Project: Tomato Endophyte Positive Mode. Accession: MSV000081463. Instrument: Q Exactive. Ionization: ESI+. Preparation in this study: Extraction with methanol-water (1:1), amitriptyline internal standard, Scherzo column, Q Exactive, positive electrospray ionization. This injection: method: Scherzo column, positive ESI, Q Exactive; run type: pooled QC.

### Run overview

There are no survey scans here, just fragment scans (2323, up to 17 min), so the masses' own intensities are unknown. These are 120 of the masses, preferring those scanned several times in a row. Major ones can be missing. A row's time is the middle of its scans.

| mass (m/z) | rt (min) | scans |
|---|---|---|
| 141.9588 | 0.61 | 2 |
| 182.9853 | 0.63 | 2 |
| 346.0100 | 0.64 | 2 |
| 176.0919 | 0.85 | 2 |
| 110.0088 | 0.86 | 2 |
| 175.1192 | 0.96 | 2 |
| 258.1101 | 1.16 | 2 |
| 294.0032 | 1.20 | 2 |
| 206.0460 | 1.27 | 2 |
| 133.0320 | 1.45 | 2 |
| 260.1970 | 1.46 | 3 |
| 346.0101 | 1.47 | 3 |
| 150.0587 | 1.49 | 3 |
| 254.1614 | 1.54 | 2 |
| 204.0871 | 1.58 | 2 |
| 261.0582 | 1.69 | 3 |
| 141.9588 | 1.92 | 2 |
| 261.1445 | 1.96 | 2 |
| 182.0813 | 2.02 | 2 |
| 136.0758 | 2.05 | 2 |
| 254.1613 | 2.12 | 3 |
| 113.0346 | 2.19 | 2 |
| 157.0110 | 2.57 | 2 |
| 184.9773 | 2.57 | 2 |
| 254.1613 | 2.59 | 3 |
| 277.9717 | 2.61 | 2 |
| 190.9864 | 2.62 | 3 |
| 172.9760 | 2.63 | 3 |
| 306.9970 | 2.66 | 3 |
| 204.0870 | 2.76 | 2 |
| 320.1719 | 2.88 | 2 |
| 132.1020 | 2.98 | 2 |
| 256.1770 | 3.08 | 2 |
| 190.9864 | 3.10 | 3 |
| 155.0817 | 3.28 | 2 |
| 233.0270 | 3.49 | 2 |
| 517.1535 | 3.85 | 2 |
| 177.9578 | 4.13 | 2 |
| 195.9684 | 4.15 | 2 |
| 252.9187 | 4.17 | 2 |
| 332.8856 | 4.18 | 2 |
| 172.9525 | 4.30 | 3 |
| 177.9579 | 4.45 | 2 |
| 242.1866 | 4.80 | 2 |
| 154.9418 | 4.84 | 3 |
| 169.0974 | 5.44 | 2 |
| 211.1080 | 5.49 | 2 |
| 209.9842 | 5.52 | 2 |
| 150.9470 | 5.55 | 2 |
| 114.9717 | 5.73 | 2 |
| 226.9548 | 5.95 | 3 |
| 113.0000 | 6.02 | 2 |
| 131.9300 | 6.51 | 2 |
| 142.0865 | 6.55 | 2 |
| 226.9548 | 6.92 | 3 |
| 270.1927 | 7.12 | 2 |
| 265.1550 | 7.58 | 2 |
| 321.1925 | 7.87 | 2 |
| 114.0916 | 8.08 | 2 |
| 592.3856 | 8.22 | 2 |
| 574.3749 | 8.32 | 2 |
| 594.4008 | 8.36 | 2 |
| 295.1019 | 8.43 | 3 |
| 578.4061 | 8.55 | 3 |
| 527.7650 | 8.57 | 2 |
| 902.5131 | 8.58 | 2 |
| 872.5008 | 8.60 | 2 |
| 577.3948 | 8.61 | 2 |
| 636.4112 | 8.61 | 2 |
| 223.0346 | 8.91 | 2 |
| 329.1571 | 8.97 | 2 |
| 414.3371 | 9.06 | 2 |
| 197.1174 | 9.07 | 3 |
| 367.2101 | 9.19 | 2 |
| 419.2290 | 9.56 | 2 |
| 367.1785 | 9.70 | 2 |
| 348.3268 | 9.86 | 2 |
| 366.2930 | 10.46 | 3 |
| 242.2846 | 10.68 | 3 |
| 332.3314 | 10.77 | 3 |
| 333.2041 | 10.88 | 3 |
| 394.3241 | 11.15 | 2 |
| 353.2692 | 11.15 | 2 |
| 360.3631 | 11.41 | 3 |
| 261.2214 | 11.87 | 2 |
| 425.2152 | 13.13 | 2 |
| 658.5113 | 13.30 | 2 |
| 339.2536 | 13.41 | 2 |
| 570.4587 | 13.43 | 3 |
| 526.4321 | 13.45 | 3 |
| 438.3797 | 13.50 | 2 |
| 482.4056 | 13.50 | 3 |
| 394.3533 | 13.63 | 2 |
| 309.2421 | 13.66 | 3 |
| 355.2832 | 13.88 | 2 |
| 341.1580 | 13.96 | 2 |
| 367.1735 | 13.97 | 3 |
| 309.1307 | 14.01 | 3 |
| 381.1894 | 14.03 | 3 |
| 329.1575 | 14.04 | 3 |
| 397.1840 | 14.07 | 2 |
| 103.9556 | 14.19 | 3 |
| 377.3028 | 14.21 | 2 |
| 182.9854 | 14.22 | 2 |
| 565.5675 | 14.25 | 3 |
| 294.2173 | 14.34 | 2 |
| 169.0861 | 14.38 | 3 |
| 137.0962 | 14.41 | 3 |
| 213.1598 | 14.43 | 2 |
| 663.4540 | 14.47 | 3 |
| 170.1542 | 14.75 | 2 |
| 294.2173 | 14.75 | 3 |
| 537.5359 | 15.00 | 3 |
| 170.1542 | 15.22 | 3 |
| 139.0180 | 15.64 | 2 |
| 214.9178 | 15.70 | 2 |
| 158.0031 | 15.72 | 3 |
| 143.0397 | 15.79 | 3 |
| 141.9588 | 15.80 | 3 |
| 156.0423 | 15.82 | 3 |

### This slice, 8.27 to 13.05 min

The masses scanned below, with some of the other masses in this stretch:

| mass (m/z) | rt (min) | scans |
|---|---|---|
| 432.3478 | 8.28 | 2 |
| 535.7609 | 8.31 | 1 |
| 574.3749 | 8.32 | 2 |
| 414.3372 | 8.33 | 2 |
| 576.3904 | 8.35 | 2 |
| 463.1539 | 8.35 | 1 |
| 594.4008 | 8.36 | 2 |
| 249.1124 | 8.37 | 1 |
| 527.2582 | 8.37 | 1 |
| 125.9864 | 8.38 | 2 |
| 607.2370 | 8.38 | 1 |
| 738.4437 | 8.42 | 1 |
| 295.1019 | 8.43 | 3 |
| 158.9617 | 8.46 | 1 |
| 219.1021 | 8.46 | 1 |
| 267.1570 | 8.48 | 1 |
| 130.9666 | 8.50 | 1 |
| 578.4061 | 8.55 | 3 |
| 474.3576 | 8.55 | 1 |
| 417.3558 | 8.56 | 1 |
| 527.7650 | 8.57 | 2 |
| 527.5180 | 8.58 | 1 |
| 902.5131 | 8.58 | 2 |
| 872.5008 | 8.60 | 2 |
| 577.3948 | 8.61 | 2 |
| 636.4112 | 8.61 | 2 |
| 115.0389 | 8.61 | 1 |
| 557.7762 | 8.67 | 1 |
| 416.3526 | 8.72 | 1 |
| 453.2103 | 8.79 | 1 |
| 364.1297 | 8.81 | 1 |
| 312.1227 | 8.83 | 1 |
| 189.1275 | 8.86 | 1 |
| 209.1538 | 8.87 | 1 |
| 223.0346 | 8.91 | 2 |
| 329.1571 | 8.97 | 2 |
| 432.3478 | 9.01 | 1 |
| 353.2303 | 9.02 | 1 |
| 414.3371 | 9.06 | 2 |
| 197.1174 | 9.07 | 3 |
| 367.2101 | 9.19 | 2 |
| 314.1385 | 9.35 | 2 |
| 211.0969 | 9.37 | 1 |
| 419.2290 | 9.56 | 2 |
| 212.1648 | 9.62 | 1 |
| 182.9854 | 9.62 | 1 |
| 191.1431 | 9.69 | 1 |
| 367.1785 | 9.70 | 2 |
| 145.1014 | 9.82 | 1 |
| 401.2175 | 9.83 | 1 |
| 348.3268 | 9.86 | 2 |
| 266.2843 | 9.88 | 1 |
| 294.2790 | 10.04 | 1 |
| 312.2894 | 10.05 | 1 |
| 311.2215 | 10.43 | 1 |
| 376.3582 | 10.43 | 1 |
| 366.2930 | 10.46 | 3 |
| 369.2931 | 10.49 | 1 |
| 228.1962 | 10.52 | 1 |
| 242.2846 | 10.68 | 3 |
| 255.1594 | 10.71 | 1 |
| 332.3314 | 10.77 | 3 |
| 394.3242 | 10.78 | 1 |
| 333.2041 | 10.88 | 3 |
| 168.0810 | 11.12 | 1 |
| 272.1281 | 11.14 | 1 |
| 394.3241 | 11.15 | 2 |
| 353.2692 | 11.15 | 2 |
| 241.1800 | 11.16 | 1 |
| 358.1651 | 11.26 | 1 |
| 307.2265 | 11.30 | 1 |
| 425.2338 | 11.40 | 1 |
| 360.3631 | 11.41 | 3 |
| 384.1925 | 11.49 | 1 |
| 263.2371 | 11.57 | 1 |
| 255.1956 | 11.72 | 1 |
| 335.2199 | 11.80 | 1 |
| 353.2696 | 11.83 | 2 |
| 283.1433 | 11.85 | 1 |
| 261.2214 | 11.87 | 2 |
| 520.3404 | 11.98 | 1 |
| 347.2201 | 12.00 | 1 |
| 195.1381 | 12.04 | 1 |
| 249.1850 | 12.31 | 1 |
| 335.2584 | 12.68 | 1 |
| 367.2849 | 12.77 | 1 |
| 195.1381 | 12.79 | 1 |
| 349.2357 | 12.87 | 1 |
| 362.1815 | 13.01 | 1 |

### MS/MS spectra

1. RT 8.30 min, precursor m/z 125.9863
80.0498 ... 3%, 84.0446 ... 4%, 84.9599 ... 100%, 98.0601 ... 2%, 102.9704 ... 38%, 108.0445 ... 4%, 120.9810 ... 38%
Likely calcium adduct ion: CaC3H4NO2+.

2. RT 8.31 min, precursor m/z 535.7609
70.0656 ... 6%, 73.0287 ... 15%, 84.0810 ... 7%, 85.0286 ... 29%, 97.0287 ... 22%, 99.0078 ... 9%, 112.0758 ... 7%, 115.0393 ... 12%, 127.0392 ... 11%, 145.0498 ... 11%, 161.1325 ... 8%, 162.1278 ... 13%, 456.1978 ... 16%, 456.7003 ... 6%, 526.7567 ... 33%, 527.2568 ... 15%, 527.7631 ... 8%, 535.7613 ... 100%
Low-mass fragments fit 162.1278 C11H16N+, 161.1325 C12H17+, 127.0392 C6H7O3+, 115.0393 C5H7O3+, 112.0758 C6H10NO+, 99.0078 C4H3O3+, 97.0287 C5H5O2+, 85.0286 C4H5O2+, 84.0810 C5H10N+, 73.0287 C3H5O2+, 70.0656 C4H8N+. Often a marker: 84.0810 (lysine or pipecolate immonium), 70.0656 (proline immonium); isomers are possible.

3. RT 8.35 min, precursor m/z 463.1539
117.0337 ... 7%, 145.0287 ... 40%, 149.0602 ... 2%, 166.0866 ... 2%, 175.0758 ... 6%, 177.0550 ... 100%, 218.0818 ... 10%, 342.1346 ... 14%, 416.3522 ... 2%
C22H27N2O7S+; most likely C22H26N2O7S as [M+H]+. No structure assigned. Likely class: Carboxylic acids and derivatives.
Peak formulas, by exact mass: 342.1346: C19H20NO5+ (C3H7NO2S lost) | 218.0818: C12H12NO3+ | 177.0550: C10H9O3+ | 175.0758: C11H11O2+ | 145.0287: C9H5O2+ | 117.0337: C8H5O+
Possible structures for C22H26N2O7S [M+H]+ (probability): COc1cc(C=CC(=O)NCC(SCC(N)C(=O)O)c2ccc(O)c(OC)c2)ccc1O (in silico): 0.14 | other: 0.86

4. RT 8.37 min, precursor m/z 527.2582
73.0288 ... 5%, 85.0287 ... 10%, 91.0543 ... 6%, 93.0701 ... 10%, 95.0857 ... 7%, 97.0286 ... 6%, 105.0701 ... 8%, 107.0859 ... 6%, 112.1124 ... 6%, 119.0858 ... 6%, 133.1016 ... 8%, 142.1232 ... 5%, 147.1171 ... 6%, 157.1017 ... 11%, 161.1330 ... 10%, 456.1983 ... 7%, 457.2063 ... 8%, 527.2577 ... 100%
Low-mass fragments fit 161.1330 C12H17+, 157.1017 C12H13+, 147.1171 C11H15+, 142.1232 C8H16NO+, 133.1016 C10H13+, 119.0858 C9H11+, 112.1124 C7H14N+, 107.0859 C8H11+, 105.0701 C8H9+, 97.0286 C5H5O2+, 95.0857 C7H11+, 93.0701 C7H9+, 91.0543 C7H7+, 85.0287 C4H5O2+, 73.0288 C3H5O2+. Often a marker: 91.0543 (benzyl or tropylium); isomers are possible. Formula candidates: C29H39N2O5S+ 0.24.

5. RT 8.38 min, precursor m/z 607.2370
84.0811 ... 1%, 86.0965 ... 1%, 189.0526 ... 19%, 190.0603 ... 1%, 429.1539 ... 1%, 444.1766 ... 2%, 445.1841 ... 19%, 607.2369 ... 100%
C28H40NaO13+; most likely C28H40O13 as [M+Na]+. No structure assigned. Likely class: Lignan glycosides.
Peak formulas, by exact mass: 607.2369: C28H40NaO13+ (precursor) | 445.1841: C22H30NaO8+ (C6H10O5 lost) | 444.1766: C22H29NaO8+• | 429.1539: C21H26NaO8+ (C7H14O5 lost) | 189.0526: C9H10NaO3+
Possible structures for C28H40O13 [M+Na]+ (probability): COc1cc(CC(CO)C(CO)Cc2cc(OC)c(OC3OC(CO)C(O)C(O)C3O)c(OC)c2)cc(OC)c1O: 0.45 | COCC(Cc1cc(OC)c(O)c(OC)c1)C(COC1OC(CO)C(O)C(O)C1O)Cc1cc(O)c(O)c(OC)c1: 0.04 | COc1cc(CC(CO)C(COC2OC(CO)C(O)C(O)C2O)Cc2cc(OC)c(O)c(OC)c2)cc(OC)c1O: 0.03 | other: 0.48

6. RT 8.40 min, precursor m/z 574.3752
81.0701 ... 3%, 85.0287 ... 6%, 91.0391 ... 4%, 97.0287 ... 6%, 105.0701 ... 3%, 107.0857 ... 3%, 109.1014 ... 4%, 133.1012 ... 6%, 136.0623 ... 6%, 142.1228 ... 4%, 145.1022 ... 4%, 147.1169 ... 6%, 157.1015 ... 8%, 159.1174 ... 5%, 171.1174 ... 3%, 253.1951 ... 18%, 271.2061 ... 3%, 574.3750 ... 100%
C33H52NO7+; most likely C33H51NO7 as [M+H]+. No structure assigned. Likely class: Steroids and steroid derivatives.
Peak formulas, by exact mass: 574.3750: C33H52NO7+ (precursor) | 271.2061: C19H27O+ | 253.1951: C19H25+ | 171.1174: C13H15+ | 159.1174: C12H15+ | 157.1015: C12H13+ | 147.1169: C11H15+ | 145.1022: C11H13+ | 142.1228: C8H16NO+ | 133.1012: C10H13+ | 109.1014: C8H13+ | 107.0857: C8H11+ | 105.0701: C8H9+ | 97.0287: C5H5O2+ | 91.0391: C3H7O3+ | 85.0287: C4H5O2+ | 81.0701: C6H9+

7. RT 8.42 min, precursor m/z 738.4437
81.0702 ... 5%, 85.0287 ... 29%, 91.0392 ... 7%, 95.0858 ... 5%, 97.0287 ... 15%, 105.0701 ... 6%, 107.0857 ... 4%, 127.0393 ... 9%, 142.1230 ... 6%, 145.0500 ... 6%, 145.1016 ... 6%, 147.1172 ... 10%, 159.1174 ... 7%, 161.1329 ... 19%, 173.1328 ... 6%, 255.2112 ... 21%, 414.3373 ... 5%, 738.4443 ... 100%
C39H64NO12+; most likely C39H63NO12 as [M+H]+. No structure assigned. Likely class: Steroids and steroid derivatives.
Peak formulas, by exact mass: 738.4443: C39H64NO12+ (precursor) | 414.3373: C27H44NO2+ | 255.2112: C19H27+ | 173.1328: C13H17+ | 161.1329: C12H17+ | 159.1174: C12H15+ | 147.1172: C11H15+ | 145.1016: C11H13+ | 145.0500: C6H9O4+ | 142.1230: C8H16NO+ | 127.0393: C6H7O3+ | 107.0857: C8H11+ | 105.0701: C8H9+ | 97.0287: C5H5O2+ | 95.0858: C7H11+ | 91.0392: C3H7O3+ | 85.0287: C4H5O2+ | 81.0702: C6H9+

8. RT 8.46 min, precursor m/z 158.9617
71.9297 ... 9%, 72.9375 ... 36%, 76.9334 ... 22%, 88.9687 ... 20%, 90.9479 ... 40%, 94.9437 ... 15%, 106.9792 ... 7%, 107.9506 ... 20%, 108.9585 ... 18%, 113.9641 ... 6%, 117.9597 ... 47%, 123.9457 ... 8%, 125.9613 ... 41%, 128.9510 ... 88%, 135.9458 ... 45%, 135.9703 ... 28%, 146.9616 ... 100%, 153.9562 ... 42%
Reads as salt cluster ion.

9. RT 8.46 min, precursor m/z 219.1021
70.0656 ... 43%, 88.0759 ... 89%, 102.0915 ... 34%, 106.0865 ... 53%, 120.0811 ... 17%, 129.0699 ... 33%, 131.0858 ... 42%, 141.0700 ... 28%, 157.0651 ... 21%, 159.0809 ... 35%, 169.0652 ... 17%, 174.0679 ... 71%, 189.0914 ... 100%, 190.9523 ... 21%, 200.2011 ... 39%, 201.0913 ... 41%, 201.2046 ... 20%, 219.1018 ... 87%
Losses from the precursor: H2O to 201.0913, CH2O to 189.0914, C2H4O2 to 159.0809. Low-mass fragments fit 141.0700 C11H9+, 131.0858 C10H11+, 129.0699 C10H9+, 102.0915 C5H12NO+, 88.0759 C4H10NO+, 70.0656 C4H8N+. Often a marker: 70.0656 (proline immonium); isomers are possible.

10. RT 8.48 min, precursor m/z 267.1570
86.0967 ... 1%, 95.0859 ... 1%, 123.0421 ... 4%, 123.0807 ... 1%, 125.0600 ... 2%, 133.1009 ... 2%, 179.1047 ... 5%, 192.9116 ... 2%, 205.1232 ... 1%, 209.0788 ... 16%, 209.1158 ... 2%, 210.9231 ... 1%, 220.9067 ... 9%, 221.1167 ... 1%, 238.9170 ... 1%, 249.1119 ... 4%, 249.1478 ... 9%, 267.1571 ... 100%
Tentative composition C13H24NaO4+. The call may need more than this one scan.
Peak formulas, by exact mass: 267.1571: C13H24NaO4+ (precursor) | 249.1478: C13H22NaO3+ (H2O lost) | 209.1158: C10H18NaO3+ (C3H6O lost) | 209.0788: C9H14NaO4+ (C4H10 lost) | 179.1047: C9H16NaO2+ (C4H8O2 lost) | 133.1009: C10H13+ | 125.0600: C7H9O2+ | 123.0807: C8H11O+ | 123.0421: C5H8NaO2+ (C8H16O2 lost) | 95.0859: C7H11+ (C6H13NaO4 lost)

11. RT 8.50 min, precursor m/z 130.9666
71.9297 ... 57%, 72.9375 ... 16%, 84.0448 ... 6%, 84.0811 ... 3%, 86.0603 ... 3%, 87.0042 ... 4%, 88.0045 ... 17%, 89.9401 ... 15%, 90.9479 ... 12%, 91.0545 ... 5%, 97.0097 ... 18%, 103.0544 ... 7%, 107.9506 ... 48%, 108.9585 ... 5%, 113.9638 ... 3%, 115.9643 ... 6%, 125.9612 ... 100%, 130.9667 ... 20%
Reads as inorganic or metal-containing ion.

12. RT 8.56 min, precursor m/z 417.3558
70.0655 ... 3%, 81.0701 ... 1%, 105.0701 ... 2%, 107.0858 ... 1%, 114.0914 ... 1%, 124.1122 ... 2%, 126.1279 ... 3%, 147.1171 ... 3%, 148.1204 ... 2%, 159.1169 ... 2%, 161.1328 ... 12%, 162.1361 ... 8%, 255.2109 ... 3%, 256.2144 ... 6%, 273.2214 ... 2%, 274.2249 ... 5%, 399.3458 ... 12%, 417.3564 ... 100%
Composition C27H46NO2+; not identified further. What was isolated is the M+1 isotope of that ion.

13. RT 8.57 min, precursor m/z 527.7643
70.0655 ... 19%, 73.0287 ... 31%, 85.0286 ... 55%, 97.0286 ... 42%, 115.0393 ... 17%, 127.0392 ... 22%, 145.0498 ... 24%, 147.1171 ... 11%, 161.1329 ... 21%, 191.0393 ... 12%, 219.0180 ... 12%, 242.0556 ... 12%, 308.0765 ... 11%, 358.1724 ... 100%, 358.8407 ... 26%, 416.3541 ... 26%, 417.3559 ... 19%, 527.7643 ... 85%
Low-mass fragments fit 161.1329 C12H17+, 147.1171 C11H15+, 127.0392 C6H7O3+, 115.0393 C5H7O3+, 97.0286 C5H5O2+, 85.0286 C4H5O2+, 73.0287 C3H5O2+, 70.0655 C4H8N+. Often a marker: 70.0655 (proline immonium); isomers are possible.

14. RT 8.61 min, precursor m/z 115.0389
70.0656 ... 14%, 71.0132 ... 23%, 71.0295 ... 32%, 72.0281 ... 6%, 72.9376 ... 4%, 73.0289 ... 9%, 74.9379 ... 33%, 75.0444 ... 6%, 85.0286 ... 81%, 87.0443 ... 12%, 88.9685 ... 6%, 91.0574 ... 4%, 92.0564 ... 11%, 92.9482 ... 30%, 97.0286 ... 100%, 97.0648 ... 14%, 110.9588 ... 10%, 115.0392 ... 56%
Losses from the precursor: H2O to 97.0286, CO to 87.0443, CH2O to 85.0286. Low-mass fragments fit 97.0286 C5H5O2+, 87.0443 C4H7O2+, 85.0286 C4H5O2+, 75.0444 C3H7O2+, 73.0289 C3H5O2+, 71.0132 C3H3O2+.

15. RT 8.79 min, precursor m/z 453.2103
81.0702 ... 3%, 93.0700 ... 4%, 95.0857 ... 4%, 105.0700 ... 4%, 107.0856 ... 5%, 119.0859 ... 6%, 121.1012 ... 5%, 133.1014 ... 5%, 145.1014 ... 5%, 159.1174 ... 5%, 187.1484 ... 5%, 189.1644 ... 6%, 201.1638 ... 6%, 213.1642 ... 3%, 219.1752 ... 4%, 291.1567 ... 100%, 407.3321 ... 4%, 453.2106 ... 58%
C21H34NaO9+; most likely C21H34O9 as [M+Na]+. No structure assigned.
Peak formulas, by exact mass: 453.2106: C21H34NaO9+ (precursor) | 291.1567: C15H24NaO4+ (C6H10O5 lost) | 219.1752: C15H23O+ | 201.1638: C15H21+ | 189.1644: C14H21+ | 187.1484: C14H19+ | 159.1174: C12H15+ | 145.1014: C11H13+ | 133.1014: C10H13+ | 121.1012: C9H13+ | 119.0859: C9H11+ | 107.0856: C8H11+ | 95.0857: C7H11+

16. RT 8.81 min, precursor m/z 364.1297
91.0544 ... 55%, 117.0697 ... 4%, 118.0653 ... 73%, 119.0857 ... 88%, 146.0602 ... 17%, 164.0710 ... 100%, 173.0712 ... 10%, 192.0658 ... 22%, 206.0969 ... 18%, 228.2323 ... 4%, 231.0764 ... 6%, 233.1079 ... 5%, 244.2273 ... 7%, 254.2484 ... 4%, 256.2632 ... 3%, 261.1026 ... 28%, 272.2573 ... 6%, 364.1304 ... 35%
Composition C20H18N3O4+; not identified further.
Peak formulas, by exact mass: 364.1304: C20H18N3O4+ (precursor) | 261.1026: C17H13N2O+ (C3H5NO3 lost) | 233.1079: C16H13N2+ (C4H5NO4 lost) | 231.0764: C12H11N2O3+ (C8H7NO lost) | 206.0969: C15H12N+ (C5H6N2O4 lost) | 192.0658: C10H10NO3+ (C10H8N2O lost) | 173.0712: C10H9N2O+ (C10H9NO3 lost) | 164.0710: C9H10NO2+ | 146.0602: C9H8NO+ | 119.0857: C9H11+ | 118.0653: C8H8N+ | 91.0544: C7H7+

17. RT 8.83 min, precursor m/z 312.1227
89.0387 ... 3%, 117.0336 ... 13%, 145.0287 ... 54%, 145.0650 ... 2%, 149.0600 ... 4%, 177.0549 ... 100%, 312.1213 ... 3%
Composition C18H18NO4+; not identified further.
Peak formulas, by exact mass: 312.1213: C18H18NO4+ (precursor) | 177.0549: C10H9O3+ (C8H9NO lost) | 149.0600: C9H9O2+ (C9H9NO2 lost) | 145.0287: C9H5O2+ (C9H13NO2 lost) | 117.0336: C8H5O+ (C10H13NO3 lost)

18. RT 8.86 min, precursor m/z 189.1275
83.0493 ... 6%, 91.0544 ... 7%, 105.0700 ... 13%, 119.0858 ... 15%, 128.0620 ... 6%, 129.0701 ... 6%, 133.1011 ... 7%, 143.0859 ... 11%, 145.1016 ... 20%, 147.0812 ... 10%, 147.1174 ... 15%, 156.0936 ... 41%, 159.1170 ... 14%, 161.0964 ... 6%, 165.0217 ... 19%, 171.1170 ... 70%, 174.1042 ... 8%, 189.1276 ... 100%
Composition C13H17O+; not identified further.
Peak formulas, by exact mass: 189.1276: C13H17O+ (precursor) | 174.1042: C12H14O+• | 171.1170: C13H15+ (H2O lost) | 161.0964: C11H13O+ (C2H4 lost) | 159.1170: C12H15+ (CH2O lost) | 156.0936: C12H12+• | 147.1174: C11H15+ (C2H2O lost) | 147.0812: C10H11O+ (C3H6 lost) | 145.1016: C11H13+ (C2H4O lost) | 143.0859: C11H11+ (C2H6O lost) | 133.1011: C10H13+ (C3H4O lost) | 129.0701: C10H9+ (C3H8O lost) | 119.0858: C9H11+ (C4H6O lost) | 105.0700: C8H9+ (C5H8O lost) | 91.0544: C7H7+ (C6H10O lost) | 83.0493: C5H7O+ (C8H10 lost)

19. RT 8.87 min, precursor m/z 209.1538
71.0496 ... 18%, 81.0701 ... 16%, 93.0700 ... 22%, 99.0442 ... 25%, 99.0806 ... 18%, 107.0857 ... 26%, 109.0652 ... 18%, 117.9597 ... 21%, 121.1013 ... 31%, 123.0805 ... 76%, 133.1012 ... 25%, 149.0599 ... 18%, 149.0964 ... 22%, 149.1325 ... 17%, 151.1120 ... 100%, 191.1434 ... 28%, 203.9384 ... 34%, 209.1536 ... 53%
Composition C13H21O2+; not identified further.
Peak formulas, by exact mass: 209.1536: C13H21O2+ (precursor) | 191.1434: C13H19O+ (H2O lost) | 151.1120: C10H15O+ (C3H6O lost) | 149.1325: C11H17+ (C2H4O2 lost) | 149.0964: C10H13O+ (C3H8O lost) | 133.1012: C10H13+ (C3H8O2 lost) | 123.0805: C8H11O+ (C5H10O lost) | 121.1013: C9H13+ (C4H8O2 lost) | 109.0652: C7H9O+ (C6H12O lost) | 107.0857: C8H11+ (C5H10O2 lost) | 99.0806: C6H11O+ (C7H10O lost) | 99.0442: C5H7O2+ (C8H14 lost) | 93.0700: C7H9+ (C6H12O2 lost) | 81.0701: C6H9+ (C7H12O2 lost) | 71.0496: C4H7O+ (C9H14O lost)

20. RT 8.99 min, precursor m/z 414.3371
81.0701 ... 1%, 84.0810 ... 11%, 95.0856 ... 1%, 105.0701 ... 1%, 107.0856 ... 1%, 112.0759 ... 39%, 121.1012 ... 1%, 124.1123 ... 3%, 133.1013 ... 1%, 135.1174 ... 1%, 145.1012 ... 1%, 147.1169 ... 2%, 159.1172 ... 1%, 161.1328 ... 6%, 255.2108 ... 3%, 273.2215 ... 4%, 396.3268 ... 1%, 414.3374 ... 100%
Composition C27H44NO2+; not identified further.
Peak formulas, by exact mass: 414.3374: C27H44NO2+ (precursor) | 273.2215: C19H29O+ (C8H15NO lost) | 255.2108: C19H27+ (C8H17NO2 lost) | 161.1328: C12H17+ | 147.1169: C11H15+ | 124.1123: C8H14N+ | 112.0759: C6H10NO+ | 84.0810: C5H10N+

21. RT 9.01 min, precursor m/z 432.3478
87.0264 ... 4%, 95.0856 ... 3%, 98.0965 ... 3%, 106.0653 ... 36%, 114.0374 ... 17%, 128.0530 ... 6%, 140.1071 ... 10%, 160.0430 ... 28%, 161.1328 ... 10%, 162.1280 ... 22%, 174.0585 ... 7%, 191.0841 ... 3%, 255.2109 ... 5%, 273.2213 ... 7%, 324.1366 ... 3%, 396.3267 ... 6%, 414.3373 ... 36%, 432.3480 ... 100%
C27H46NO3+; most likely C27H45NO3 as [M+H]+. No structure assigned. Likely class: Steroids and steroid derivatives.
Peak formulas, by exact mass: 432.3480: C27H46NO3+ (precursor) | 414.3373: C27H44NO2+ (H2O lost) | 396.3267: C27H42NO+ (2 H2O lost) | 273.2213: C19H29O+ (C8H17NO2 lost) | 255.2109: C19H27+ (C8H19NO3 lost) | 162.1280: C11H16N+ | 161.1328: C12H17+ | 140.1071: C8H14NO+ | 106.0653: C7H8N+ | 98.0965: C6H12N+ | 95.0856: C7H11+

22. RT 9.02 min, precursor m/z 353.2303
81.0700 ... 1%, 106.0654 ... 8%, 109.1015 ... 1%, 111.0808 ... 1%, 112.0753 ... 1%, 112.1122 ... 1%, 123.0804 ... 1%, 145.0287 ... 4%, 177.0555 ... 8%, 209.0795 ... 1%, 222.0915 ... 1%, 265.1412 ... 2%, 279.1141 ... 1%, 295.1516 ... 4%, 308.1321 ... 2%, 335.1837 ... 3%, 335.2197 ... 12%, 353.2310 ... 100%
Composition C18H34NaO5+; not identified further. A better scan would help confirm this.

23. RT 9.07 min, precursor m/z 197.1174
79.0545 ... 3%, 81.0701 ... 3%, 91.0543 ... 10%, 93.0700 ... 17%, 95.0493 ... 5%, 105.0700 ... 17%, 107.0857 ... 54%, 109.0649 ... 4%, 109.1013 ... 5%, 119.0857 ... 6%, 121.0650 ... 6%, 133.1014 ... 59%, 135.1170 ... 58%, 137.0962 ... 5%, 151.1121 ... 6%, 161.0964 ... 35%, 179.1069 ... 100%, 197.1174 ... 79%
Loliolide, C11H16O3, [M+H]+, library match (level 2). SMILES CC1(C)CC(O)CC2(C)OC(=O)C=C12. Belongs to Organoheterocyclic compounds > Benzofurans.
Peak formulas, by exact mass: 197.1174: C11H17O3+ (precursor) | 179.1069: C11H15O2+ (H2O lost) | 161.0964: C11H13O+ (2 H2O lost) | 151.1121: C10H15O+ (CH2O2 lost) | 137.0962: C9H13O+ (C2H4O2 lost) | 135.1170: C10H15+ (CH2O3 lost) | 133.1014: C10H13+ (CH2O2 + H2O lost) | 121.0650: C8H9O+ (C3H8O2 lost) | 119.0857: C9H11+ (C2H6O3 lost) | 109.1013: C8H13+ (C3H4O3 lost) | 109.0649: C7H9O+ (C4H8O2 lost) | 107.0857: C8H11+ (C3H6O3 lost) | 105.0700: C8H9+ (C3H8O3 lost) | 95.0493: C6H7O+ (C5H10O2 lost) | 93.0700: C7H9+ (C4H8O3 lost) | 91.0543: C7H7+ (C4H10O3 lost) | 81.0701: C6H9+ (C5H8O3 lost) | 79.0545: C6H7+ (C5H10O3 lost)

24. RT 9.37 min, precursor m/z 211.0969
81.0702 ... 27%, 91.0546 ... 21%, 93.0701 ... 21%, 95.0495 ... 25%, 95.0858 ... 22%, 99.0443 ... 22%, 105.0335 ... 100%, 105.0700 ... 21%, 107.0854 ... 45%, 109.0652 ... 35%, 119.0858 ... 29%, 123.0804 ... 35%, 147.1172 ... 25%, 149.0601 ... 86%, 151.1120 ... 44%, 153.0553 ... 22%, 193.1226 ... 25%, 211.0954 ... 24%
Low-mass fragments fit 153.0553 C8H9O3+, 151.1120 C10H15O+, 119.0858 C9H11+, 109.0652 C7H9O+, 107.0854 C8H11+, 105.0700 C8H9+, 99.0443 C5H7O2+, 95.0858 C7H11+, 95.0495 C6H7O+, 93.0701 C7H9+, 91.0546 C7H7+, 81.0702 C6H9+. Often a marker: 91.0546 (benzyl or tropylium); isomers are possible.

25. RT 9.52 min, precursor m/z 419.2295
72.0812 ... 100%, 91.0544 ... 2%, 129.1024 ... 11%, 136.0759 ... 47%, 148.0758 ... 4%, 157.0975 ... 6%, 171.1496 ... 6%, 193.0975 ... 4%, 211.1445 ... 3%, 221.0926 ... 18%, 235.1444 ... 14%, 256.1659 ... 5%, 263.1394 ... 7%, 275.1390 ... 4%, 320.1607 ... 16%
C21H31N4O5+; most likely C21H30N4O5 as [M+H]+. No structure assigned. Likely class: Carboxylic acids and derivatives.
Peak formulas, by exact mass: 320.1607: C16H22N3O4+ (C5H9NO lost) | 275.1390: C15H19N2O3+ (C6H12N2O2 lost) | 263.1394: C14H19N2O3+ (C7H12N2O2 lost) | 256.1659: C12H22N3O3+ (C9H9NO2 lost) | 235.1444: C13H19N2O2+ (C8H12N2O3 lost) | 221.0926: C11H13N2O3+ (C10H18N2O2 lost) | 193.0975: C10H13N2O2+ | 171.1496: C9H19N2O+ | 157.0975: C7H13N2O2+ | 148.0758: C9H10NO+ | 136.0759: C8H10NO+ | 129.1024: C6H13N2O+ | 72.0812: C4H10N+
Possible structures for C21H30N4O5 [M+H]+ (probability): CC(C)C1NC(=O)CNC(=O)C(Cc2ccc(O)cc2)NC(=O)C(C(C)C)NC1=O (in silico): 0.17 | CC(C)C1NC(=O)C(Cc2ccc(O)cc2)NC(=O)CNC(=O)C(C(C)C)NC1=O (in silico): 0.07 | other: 0.76

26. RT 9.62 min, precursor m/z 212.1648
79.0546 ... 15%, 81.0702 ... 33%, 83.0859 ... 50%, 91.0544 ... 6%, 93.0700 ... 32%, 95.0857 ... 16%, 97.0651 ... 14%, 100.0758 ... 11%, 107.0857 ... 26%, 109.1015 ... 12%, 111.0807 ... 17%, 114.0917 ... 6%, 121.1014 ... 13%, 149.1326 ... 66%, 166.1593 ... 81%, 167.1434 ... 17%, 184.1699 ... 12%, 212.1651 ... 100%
Composition C12H22NO2+; not identified further.
Peak formulas, by exact mass: 212.1651: C12H22NO2+ (precursor) | 184.1699: C11H22NO+ (CO lost) | 167.1434: C11H19O+ (CH3NO lost) | 166.1593: C11H20N+ (CH2O2 lost) | 149.1326: C11H17+ (CH5NO2 lost) | 121.1014: C9H13+ (C3H9NO2 lost) | 114.0917: C6H12NO+ (C6H10O lost) | 111.0807: C7H11O+ (C5H11NO lost) | 109.1015: C8H13+ (C4H9NO2 lost) | 107.0857: C8H11+ (C4H11NO2 lost) | 100.0758: C5H10NO+ (C7H12O lost) | 97.0651: C6H9O+ (C6H13NO lost) | 95.0857: C7H11+ (C5H11NO2 lost) | 93.0700: C7H9+ (C5H13NO2 lost) | 91.0544: C7H7+ | 83.0859: C6H11+ (C6H11NO2 lost) | 81.0702: C6H9+ (C6H13NO2 lost) | 79.0546: C6H7+ (C6H15NO2 lost)

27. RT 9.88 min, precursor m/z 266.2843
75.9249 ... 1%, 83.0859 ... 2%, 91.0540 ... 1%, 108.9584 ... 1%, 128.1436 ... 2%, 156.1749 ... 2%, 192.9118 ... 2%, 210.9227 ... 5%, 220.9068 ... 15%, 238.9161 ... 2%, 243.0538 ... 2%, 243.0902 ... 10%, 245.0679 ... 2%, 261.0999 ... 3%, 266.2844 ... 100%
Low-mass fragments fit 156.1749 C10H22N+, 128.1436 C8H18N+, 83.0859 C6H11+.

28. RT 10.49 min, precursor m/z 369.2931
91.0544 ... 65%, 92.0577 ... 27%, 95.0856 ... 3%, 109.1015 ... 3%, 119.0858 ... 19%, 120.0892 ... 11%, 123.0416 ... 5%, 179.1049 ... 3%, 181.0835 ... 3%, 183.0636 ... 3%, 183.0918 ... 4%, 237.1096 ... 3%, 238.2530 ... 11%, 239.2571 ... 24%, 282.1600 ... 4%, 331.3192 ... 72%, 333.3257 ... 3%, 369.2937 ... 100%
Low-mass fragments fit 119.0858 C9H11+, 91.0544 C7H7+. Often a marker: 91.0544 (benzyl or tropylium); isomers are possible.

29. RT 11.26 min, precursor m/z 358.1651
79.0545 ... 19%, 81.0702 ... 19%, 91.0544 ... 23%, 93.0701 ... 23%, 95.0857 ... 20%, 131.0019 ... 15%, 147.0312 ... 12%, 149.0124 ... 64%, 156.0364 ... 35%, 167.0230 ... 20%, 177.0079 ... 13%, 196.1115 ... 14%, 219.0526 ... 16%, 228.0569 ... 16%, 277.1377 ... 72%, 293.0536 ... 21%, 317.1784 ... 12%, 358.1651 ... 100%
Losses from the precursor: C6H10O5 to 196.1115. Low-mass fragments fit 95.0857 C7H11+, 93.0701 C7H9+, 91.0544 C7H7+, 81.0702 C6H9+, 79.0545 C6H7+. Often a marker: 91.0544 (benzyl or tropylium); isomers are possible.

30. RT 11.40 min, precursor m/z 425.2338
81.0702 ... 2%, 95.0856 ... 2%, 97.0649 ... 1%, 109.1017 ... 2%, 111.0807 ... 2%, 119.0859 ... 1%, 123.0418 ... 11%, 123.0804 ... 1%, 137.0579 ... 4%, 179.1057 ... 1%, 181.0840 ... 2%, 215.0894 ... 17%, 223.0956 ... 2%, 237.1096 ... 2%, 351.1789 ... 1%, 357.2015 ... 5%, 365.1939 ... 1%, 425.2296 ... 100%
Low-mass fragments fit 119.0859 C9H11+, 111.0807 C7H11O+, 109.1017 C8H13+, 97.0649 C6H9O+, 95.0856 C7H11+, 81.0702 C6H9+.

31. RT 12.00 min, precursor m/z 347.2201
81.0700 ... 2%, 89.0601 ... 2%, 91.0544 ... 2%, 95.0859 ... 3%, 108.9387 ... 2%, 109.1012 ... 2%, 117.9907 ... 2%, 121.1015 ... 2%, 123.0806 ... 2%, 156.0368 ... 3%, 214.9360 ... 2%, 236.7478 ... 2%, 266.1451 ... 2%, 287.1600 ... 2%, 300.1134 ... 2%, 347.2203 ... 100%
Tentative composition C19H32NaO4+. This ion alone may not settle the call.
Peak formulas, by exact mass: 347.2203: C19H32NaO4+ (precursor) | 123.0806: C8H11O+ | 121.1015: C9H13+ | 109.1012: C8H13+ | 95.0859: C7H11+ | 91.0544: C7H7+ | 81.0700: C6H9+

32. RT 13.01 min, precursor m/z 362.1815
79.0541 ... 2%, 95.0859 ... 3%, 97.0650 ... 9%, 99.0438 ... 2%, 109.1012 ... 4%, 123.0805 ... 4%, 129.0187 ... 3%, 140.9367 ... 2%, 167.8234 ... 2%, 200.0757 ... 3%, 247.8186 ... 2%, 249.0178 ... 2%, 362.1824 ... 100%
Formula candidates: C16H28NO8+ 0.56. If C16H28NO8+: assigned product ions: 129.0187 C5H5O4+, 123.0805 C8H11O+, 109.1012 C8H13+, 99.0438 C5H7O2+, 97.0650 C6H9O+, 95.0859 C7H11+, 79.0541 C6H7+.

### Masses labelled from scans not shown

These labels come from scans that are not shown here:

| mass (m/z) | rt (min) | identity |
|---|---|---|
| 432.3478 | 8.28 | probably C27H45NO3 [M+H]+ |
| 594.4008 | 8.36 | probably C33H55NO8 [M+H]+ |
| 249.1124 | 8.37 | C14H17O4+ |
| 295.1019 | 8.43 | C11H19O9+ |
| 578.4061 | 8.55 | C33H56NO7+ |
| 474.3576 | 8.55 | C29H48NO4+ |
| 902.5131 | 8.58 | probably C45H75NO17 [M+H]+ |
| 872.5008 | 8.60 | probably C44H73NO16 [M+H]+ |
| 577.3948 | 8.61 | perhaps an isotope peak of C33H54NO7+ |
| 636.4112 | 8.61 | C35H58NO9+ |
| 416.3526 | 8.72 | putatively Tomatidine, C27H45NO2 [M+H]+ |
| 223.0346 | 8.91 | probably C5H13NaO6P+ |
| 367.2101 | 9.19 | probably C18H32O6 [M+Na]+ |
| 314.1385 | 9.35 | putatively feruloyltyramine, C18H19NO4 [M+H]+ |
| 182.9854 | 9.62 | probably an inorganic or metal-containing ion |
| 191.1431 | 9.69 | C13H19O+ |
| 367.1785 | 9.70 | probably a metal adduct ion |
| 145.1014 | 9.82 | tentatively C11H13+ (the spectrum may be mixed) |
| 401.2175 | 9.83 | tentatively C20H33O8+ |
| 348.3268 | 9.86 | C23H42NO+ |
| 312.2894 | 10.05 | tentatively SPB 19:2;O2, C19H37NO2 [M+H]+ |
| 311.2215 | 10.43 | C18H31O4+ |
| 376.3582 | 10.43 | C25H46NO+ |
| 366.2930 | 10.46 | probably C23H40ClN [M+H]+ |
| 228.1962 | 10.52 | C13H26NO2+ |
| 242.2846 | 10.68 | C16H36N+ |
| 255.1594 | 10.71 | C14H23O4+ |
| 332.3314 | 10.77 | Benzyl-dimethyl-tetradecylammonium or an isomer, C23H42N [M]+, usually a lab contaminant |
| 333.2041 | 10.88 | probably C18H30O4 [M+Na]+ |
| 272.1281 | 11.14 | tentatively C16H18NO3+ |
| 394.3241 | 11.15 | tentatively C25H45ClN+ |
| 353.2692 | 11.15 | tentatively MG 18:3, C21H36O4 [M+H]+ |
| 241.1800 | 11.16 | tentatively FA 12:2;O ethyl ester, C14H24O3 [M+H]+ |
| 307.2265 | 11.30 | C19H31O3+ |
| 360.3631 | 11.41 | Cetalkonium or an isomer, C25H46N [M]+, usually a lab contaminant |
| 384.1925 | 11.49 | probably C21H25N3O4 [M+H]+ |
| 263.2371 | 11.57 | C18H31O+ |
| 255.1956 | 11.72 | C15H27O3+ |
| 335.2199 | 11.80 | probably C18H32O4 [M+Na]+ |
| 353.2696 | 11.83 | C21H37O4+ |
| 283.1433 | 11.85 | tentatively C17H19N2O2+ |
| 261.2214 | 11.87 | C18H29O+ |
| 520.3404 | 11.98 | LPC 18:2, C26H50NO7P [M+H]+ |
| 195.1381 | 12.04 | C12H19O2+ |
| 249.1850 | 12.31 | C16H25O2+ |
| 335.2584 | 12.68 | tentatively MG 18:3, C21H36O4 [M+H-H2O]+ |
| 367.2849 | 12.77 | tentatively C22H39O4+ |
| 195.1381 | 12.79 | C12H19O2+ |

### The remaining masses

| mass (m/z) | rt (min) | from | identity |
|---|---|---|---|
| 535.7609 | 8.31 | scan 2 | unknown |
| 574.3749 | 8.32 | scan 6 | probably C33H51NO7 [M+H]+ |
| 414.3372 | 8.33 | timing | probably [M+H-H2O]+ of the molecule that gives 432.3478 (C27H45NO3) |
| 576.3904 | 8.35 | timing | probably [M+H-H2O]+ of the molecule that gives 594.4008 (C33H55NO8) |
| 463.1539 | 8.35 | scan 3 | probably C22H26N2O7S [M+H]+ |
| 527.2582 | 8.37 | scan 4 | unknown |
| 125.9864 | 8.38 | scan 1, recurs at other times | probably a calcium adduct ion (perhaps background, or a peak's tail) |
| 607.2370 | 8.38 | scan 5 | probably C28H40O13 [M+Na]+ |
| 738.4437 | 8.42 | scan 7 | probably C39H63NO12 [M+H]+ |
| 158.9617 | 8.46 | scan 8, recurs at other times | probably a salt cluster ion (perhaps background, or a peak's tail) |
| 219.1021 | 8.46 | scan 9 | unknown |
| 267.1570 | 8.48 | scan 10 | tentatively C13H24NaO4+ |
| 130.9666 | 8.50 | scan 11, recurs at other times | probably an inorganic or metal-containing ion (perhaps background, or a peak's tail) |
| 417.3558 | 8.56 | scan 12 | perhaps an isotope peak of C27H46NO2+ |
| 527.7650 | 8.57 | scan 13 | unknown |
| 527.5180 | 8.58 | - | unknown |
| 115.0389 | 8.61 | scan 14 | unknown |
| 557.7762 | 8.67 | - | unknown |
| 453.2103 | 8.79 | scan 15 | probably C21H34O9 [M+Na]+ |
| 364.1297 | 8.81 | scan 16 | C20H18N3O4+ |
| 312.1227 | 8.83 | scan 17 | C18H18NO4+ |
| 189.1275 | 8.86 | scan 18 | C13H17O+ |
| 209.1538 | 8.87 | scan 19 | C13H21O2+ |
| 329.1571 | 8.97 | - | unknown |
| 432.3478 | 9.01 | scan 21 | probably C27H45NO3 [M+H]+ |
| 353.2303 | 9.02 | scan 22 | probably C18H34NaO5+ |
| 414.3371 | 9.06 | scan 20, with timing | probably [M+H-H2O]+ of the molecule that gives 432.3478 (C27H45NO3) |
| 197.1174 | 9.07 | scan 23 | putatively Loliolide, C11H16O3 [M+H]+ |
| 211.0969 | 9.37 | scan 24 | unknown |
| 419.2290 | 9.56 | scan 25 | probably C21H30N4O5 [M+H]+ |
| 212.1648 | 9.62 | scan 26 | C12H22NO2+ |
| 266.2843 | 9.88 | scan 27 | unknown |
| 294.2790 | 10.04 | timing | probably [M+H-H2O]+ of the molecule that gives 312.2894 (tentatively SPB 19:2;O2) |
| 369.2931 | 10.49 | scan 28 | unknown |
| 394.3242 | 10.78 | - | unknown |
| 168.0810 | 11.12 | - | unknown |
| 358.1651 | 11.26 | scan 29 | unknown |
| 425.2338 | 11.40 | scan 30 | unknown |
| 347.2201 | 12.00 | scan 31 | tentatively C19H32NaO4+ |
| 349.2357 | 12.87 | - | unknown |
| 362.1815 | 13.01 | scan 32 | unknown |

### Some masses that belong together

- At 8.28 min, 2 masses probably come from one molecule, C27H45NO3: 432.3478 [M+H]+ and 414.3372 [M+H-H2O]+.
- At 8.36 min, 2 masses probably come from one molecule, C33H55NO8: 594.4008 [M+H]+ and 576.3904 [M+H-H2O]+.
- At 9.01 min, 2 masses probably come from one molecule, C27H45NO3: 432.3478 [M+H]+ and 414.3371 [M+H-H2O]+.
- At 10.05 min, 2 masses probably come from one molecule, tentatively SPB 19:2;O2 (C19H37NO2): 312.2894 [M+H]+ and 294.2790 [M+H-H2O]+.